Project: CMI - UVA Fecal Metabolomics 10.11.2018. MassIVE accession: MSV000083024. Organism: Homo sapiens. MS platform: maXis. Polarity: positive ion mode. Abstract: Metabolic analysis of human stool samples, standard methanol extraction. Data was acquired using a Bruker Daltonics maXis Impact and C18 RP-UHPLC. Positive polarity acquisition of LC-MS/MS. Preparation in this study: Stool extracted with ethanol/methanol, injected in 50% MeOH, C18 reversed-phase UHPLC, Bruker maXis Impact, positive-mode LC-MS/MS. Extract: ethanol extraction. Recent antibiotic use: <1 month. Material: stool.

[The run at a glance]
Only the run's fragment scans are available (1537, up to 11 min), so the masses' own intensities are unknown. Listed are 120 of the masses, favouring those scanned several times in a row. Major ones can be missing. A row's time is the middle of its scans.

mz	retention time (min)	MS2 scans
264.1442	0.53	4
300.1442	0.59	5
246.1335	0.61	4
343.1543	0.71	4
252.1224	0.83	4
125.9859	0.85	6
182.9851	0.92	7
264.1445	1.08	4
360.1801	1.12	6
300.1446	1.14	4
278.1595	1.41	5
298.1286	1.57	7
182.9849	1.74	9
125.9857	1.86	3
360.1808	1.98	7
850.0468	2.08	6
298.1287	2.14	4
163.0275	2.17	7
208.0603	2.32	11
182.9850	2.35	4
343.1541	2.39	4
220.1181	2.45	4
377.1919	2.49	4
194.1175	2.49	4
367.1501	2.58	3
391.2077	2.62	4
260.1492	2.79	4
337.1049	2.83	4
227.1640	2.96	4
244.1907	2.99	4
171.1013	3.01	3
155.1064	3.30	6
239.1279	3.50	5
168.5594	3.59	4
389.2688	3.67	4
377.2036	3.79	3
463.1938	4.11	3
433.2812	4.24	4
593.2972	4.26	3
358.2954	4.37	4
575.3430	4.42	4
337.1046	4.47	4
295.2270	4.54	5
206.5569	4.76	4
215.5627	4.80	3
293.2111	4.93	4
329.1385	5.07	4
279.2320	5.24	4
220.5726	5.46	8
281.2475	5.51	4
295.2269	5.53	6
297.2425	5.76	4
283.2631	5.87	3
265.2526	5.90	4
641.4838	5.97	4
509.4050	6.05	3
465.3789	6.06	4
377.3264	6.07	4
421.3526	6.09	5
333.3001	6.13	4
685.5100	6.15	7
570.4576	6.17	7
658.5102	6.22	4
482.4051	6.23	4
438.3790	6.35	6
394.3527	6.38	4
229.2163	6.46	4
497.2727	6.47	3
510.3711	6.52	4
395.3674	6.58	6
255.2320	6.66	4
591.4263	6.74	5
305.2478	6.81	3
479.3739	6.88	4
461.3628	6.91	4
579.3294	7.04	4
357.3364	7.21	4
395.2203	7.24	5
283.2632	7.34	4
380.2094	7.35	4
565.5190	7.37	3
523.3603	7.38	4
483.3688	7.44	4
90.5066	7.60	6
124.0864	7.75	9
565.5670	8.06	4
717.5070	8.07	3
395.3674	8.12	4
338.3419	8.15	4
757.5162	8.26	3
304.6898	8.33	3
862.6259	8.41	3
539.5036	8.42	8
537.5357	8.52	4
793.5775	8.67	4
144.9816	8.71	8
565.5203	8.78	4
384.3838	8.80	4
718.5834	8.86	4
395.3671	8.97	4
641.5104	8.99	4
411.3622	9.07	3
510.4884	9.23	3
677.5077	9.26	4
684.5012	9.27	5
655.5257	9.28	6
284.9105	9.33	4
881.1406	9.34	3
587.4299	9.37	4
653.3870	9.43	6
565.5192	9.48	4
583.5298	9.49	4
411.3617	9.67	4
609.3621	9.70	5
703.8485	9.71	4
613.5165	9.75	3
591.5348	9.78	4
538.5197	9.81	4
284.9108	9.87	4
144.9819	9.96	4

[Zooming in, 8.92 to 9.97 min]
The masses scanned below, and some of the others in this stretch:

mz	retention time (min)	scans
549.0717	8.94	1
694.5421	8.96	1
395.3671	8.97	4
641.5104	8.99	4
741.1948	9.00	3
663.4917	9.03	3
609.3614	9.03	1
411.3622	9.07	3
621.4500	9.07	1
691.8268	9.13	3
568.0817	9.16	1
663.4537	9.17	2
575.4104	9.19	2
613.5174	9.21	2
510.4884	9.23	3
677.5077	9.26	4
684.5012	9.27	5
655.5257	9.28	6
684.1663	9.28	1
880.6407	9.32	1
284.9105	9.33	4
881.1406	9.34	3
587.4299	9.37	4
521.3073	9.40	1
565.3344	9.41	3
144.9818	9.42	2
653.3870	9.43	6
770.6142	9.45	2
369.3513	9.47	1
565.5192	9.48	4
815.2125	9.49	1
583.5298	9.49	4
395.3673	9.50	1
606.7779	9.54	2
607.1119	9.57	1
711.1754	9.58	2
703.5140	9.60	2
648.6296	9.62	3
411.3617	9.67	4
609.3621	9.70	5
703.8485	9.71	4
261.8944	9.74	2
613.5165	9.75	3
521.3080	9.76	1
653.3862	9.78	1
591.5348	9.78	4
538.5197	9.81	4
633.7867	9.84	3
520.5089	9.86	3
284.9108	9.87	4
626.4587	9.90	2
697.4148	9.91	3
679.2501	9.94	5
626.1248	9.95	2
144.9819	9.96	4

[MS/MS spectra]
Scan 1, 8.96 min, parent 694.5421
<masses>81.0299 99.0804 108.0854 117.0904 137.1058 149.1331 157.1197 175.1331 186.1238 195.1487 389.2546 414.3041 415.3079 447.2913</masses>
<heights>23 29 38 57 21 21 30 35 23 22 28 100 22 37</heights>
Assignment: Tentative composition C44H72NO5+. A better scan would help confirm this.

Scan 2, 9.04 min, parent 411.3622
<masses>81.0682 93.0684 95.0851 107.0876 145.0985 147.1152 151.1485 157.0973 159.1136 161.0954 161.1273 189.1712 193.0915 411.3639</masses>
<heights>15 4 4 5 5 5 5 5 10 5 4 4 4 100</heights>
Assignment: By mass alone: 151.1485 C11H19+, 95.0851 C7H11+.

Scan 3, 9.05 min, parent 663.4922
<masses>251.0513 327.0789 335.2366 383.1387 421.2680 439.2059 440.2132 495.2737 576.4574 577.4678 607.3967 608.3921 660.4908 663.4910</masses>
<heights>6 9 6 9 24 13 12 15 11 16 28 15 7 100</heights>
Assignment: Composition C36H68N2NaO7+; not identified further. This ion alone may not settle the call.

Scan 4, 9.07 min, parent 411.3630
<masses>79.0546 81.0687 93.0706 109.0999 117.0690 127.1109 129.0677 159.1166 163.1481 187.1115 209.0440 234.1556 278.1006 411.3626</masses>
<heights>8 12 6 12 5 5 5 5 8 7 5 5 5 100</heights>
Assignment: Tentative composition C29H47O+. A better scan would help confirm this.

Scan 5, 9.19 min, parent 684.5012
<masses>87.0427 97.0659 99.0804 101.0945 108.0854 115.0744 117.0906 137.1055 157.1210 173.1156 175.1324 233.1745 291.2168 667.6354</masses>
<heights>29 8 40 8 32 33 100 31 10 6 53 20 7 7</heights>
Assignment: By mass alone: 117.0906 C6H13O2+, 99.0804 C6H11O+.

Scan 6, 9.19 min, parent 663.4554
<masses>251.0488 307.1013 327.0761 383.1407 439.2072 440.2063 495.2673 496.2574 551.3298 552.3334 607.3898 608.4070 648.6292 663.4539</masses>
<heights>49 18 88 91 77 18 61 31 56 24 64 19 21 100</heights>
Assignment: Tentative composition C42H64O4P+. Estimated probability 0.83. Likely class: Organic phosphoric acids and derivatives.
Possible structures for C42H63O4P [M+H]+ (probability): Tris(2,4-di-tert-butylphenyl)phosphate, CC(C)(C)c1ccc(OP(=O)(Oc2ccc(C(C)(C)C)cc2C(C)(C)C)Oc2ccc(C(C)(C)C)cc2C(C)(C)C)c(C(C)(C)C)c1: 0.32; none of these: 0.68
Fragment ions: 327.0761 C18H16O4P+; 383.1407 C22H24O4P+; 551.3298 C34H48O4P+; 607.3898 C38H56O4P+ loss of C4H8; 663.4539 precursor

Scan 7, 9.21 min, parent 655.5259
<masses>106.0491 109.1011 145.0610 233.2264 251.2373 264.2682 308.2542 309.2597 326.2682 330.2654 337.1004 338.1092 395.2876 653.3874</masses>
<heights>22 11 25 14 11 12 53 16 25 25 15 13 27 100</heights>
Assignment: Composition C37H71N2O7+; not identified further.

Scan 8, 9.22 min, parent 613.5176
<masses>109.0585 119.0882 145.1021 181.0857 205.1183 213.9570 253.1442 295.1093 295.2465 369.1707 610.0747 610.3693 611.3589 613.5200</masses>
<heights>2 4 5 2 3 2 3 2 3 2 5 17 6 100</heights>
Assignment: Unassigned.

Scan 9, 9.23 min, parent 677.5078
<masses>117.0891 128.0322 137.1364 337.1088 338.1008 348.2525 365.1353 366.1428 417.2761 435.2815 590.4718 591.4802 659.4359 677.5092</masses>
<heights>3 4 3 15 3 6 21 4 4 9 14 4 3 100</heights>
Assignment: Composition C37H70N2NaO7+; not identified further. This ion alone may not settle the call.

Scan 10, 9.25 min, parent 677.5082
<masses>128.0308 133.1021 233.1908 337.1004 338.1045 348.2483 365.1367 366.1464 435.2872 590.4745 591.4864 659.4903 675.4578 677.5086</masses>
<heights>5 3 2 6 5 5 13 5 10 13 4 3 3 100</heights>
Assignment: Tentative composition C37H70N2NaO7+. This ion alone may not settle the call.

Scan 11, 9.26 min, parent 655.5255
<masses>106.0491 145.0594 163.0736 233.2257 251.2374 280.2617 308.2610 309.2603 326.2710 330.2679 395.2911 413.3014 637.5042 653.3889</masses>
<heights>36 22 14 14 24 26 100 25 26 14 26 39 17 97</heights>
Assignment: Tentative composition C37H71N2O7+. A better scan would help confirm this.

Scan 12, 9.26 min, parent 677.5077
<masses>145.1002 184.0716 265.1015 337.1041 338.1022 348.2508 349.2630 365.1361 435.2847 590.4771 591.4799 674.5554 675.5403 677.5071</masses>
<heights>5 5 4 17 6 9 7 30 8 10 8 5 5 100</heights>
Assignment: Tentative composition C37H70N2NaO7+. This ion alone may not settle the call.

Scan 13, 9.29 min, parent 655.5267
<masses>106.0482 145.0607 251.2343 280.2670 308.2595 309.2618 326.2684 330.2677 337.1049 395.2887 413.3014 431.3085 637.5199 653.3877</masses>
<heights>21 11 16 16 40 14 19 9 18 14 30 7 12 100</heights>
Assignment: Tentative composition C37H71N2O7+. A better scan would help confirm this.

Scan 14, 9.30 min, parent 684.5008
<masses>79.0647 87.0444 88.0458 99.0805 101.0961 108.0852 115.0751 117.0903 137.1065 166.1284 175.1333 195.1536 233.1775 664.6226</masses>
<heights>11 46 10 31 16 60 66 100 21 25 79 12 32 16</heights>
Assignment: By mass alone: 137.1065 C8H13N2+, 115.0751 C6H11O2+, 101.0961 C6H13O+, 99.0805 C6H11O+, 87.0444 C4H7O2+.

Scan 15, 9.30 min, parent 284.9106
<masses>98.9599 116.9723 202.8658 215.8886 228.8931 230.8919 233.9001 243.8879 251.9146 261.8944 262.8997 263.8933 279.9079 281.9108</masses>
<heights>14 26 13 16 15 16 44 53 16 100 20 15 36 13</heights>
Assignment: Reads as inorganic or metal-containing ion. Estimated probability 0.65.

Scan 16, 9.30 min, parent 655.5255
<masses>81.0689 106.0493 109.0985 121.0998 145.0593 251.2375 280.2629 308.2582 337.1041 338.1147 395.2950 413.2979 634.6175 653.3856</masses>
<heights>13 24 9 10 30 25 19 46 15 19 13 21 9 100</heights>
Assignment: Tentative composition C37H71N2O7+. A better scan would help confirm this.

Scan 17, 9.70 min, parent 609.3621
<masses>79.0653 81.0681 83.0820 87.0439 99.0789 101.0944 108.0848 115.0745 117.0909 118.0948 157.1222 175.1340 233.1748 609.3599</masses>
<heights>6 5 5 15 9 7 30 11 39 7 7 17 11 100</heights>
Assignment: By mass alone: 157.1222 C9H17O2+, 117.0909 C6H13O2+, 87.0439 C4H7O2+.

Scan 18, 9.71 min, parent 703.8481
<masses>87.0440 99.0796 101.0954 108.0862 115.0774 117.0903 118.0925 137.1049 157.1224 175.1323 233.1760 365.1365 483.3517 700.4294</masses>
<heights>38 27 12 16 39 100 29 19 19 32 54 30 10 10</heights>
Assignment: By mass alone: 157.1224 C9H17O2+, 87.0440 C4H7O2+.

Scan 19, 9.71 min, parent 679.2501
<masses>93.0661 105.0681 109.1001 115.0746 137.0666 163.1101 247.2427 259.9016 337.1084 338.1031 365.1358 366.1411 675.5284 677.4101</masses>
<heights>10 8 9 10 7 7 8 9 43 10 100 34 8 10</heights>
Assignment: Tentative composition C36H35N6O8+. Estimated probability 0.60.
Fragment ions: 93.0661 C2H9N2O2+; 109.1001 C8H13+; 115.0746 C6H11O2+

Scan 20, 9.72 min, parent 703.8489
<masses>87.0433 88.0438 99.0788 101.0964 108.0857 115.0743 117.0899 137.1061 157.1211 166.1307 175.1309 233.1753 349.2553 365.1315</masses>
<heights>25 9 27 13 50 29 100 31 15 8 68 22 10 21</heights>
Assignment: By mass alone: 101.0964 C6H13O+, 87.0433 C4H7O2+.

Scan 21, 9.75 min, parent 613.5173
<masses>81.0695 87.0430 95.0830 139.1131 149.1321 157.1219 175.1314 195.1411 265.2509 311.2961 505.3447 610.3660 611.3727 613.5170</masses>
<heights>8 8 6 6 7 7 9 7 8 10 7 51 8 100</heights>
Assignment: Tentative composition C38H70NaO4+. This ion alone may not settle the call.

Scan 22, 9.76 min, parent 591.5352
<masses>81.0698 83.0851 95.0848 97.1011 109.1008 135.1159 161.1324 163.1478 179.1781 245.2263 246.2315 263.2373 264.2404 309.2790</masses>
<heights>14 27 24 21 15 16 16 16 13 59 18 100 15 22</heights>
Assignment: Tentative composition C38H71O4+. Estimated probability 0.81. Likely class: Fatty Acyls.
Fragment ions: 81.0698 C6H9+; 83.0851 C6H11+; 95.0848 C7H11+; 97.1011 C7H13+; 109.1008 C8H13+; 135.1159 C10H15+; 161.1324 C12H17+; 163.1478 C12H19+; 179.1781 C13H23+; 245.2263 C18H29+; 263.2373 C18H31O+; 309.2790 C20H37O2+

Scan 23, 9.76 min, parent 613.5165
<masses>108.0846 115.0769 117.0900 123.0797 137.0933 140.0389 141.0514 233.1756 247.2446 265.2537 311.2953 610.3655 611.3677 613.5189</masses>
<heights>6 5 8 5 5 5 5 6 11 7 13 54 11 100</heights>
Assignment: Unknown.

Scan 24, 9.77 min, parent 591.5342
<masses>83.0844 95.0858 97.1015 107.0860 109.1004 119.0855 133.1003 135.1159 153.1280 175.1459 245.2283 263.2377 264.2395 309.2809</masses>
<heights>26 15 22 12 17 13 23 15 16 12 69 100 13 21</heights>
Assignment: Tentative composition C38H71O4+. A better scan would help confirm this.

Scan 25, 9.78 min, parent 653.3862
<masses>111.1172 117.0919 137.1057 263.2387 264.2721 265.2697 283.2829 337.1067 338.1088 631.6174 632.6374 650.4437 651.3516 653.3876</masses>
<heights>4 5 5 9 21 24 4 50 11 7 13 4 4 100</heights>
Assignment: By mass alone: 111.1172 C8H15+.

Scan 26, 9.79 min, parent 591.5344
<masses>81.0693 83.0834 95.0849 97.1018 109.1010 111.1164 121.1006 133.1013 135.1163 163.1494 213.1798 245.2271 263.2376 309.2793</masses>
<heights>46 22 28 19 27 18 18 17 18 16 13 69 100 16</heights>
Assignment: Tentative composition C38H71O4+. Estimated probability 0.81. Likely class: Fatty Acyls.
Fragment ions: 81.0693 C6H9+; 95.0849 C7H11+; 97.1018 C7H13+; 109.1010 C8H13+; 111.1164 C8H15+; 121.1006 C9H13+; 133.1013 C10H13+; 135.1163 C10H15+; 263.2376 C18H31O+; 309.2793 C20H37O2+

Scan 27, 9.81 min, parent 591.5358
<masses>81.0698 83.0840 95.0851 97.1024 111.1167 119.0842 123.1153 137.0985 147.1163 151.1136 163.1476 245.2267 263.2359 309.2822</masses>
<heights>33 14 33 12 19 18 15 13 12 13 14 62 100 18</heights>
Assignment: Tentative composition C38H71O4+. Estimated probability 0.81. Likely class: Fatty Acyls.
Fragment ions: 81.0698 C6H9+; 95.0851 C7H11+; 111.1167 C8H15+; 147.1163 C11H15+; 163.1476 C12H19+; 245.2267 C18H29+; 263.2359 C18H31O+

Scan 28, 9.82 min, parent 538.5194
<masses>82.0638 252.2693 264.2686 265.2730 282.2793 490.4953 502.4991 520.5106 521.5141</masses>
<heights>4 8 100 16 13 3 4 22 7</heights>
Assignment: Fragments are those of a ceramide. Mass fits Cer 18:1;O2/16:0, C34H67NO3, as [M+H]+. Double-bond positions are not determined.
Fragment ions: 264.2686 C18H34N+; 282.2793 C18H36NO+; 502.4991 C34H64NO+ loss of 2 H2O

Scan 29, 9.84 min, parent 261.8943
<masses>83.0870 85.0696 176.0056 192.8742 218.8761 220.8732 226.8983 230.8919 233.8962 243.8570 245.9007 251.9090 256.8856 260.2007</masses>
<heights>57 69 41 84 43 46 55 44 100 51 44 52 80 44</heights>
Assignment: Reads as inorganic or metal-containing ion. Estimated probability 0.65.

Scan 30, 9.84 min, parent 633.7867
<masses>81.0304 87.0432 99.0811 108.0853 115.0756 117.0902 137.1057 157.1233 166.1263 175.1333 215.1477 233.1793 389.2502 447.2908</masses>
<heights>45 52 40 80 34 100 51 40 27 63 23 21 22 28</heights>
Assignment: By mass alone: 115.0756 C6H11O2+, 87.0432 C4H7O2+.

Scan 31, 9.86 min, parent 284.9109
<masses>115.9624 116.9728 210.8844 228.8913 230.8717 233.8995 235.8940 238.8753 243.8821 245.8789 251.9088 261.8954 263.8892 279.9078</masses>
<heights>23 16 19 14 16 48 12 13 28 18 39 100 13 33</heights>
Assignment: Reads as inorganic or metal-containing ion. Estimated probability 0.80.

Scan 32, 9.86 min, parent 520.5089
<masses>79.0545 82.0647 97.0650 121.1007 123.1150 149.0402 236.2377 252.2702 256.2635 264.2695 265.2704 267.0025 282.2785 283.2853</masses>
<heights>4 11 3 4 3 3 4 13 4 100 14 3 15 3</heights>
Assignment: Appears at about the same time as scan 28, and together they fit one molecule, C34H67NO3, as [M+H]+ there and [M+H-H2O]+ here. The ion is then C34H66NO2+.

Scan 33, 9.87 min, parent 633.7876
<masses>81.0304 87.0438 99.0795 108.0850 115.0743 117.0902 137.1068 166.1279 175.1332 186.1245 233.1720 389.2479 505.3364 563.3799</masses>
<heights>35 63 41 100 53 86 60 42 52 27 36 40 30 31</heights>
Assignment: By mass alone: 137.1068 C8H13N2+, 87.0438 C4H7O2+.

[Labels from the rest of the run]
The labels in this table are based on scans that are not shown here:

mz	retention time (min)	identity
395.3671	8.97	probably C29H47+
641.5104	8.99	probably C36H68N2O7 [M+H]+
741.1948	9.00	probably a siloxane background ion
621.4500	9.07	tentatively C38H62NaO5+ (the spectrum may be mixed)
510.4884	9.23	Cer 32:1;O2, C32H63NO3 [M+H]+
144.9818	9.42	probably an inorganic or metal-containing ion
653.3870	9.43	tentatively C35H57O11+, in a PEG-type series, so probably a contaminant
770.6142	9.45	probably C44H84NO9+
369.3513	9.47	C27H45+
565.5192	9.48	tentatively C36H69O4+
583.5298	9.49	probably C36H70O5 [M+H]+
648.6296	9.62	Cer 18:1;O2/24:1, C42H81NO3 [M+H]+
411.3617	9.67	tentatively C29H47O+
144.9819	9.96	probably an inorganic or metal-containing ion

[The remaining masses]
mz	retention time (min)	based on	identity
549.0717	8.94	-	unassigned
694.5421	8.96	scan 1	tentatively C44H72NO5+
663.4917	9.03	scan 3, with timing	probably [M+Na]+ of the molecule that gives 641.5104 (C36H68N2O7)
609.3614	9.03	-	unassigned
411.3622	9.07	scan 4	tentatively C29H47O+
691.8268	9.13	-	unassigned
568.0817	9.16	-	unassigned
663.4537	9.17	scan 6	tentatively C42H64O4P+
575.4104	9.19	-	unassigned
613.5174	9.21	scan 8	unassigned
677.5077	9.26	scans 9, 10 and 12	probably C37H70N2NaO7+
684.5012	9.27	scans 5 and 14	unassigned
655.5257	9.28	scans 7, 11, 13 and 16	probably C37H71N2O7+
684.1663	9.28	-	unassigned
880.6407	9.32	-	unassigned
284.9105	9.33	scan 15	probably an inorganic or metal-containing ion
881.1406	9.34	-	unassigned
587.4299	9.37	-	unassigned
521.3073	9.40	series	likely an ethoxylated polymer, one of a series 44.026 Da apart in neutral mass
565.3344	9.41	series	likely an ethoxylated polymer, one of a series 44.026 Da apart in neutral mass
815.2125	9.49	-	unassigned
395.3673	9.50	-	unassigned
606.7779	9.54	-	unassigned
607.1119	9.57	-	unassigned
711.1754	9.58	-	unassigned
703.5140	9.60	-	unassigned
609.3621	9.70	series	likely an ethoxylated polymer, one of a series 44.026 Da apart in neutral mass
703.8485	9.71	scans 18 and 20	unassigned
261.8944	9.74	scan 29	probably an inorganic or metal-containing ion
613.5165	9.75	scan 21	tentatively C38H70NaO4+
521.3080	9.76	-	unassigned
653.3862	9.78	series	likely an ethoxylated polymer, one of a series 44.026 Da apart in neutral mass
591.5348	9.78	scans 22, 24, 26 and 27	tentatively C38H71O4+
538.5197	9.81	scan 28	Cer 18:1;O2/16:0, C34H67NO3 [M+H]+
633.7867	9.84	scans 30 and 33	unassigned
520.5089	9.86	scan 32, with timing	probably [M+H-H2O]+ of the molecule that gives 538.5197 (Cer 18:1;O2/16:0)
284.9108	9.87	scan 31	probably an inorganic or metal-containing ion
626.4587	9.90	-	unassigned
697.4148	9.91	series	likely an ethoxylated polymer, one of a series 44.026 Da apart in neutral mass
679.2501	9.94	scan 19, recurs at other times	tentatively C36H35N6O8+ (perhaps background, or a peak's tail)
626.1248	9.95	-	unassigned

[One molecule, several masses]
- At 8.99 min, 2 masses probably come from one molecule, C36H68N2O7: 641.5104 [M+H]+ and 663.4917 [M+Na]+.
- At 9.81 min, 2 masses probably come from one molecule, Cer 18:1;O2/16:0 (C34H67NO3): 538.5197 [M+H]+ and 520.5089 [M+H-H2O]+.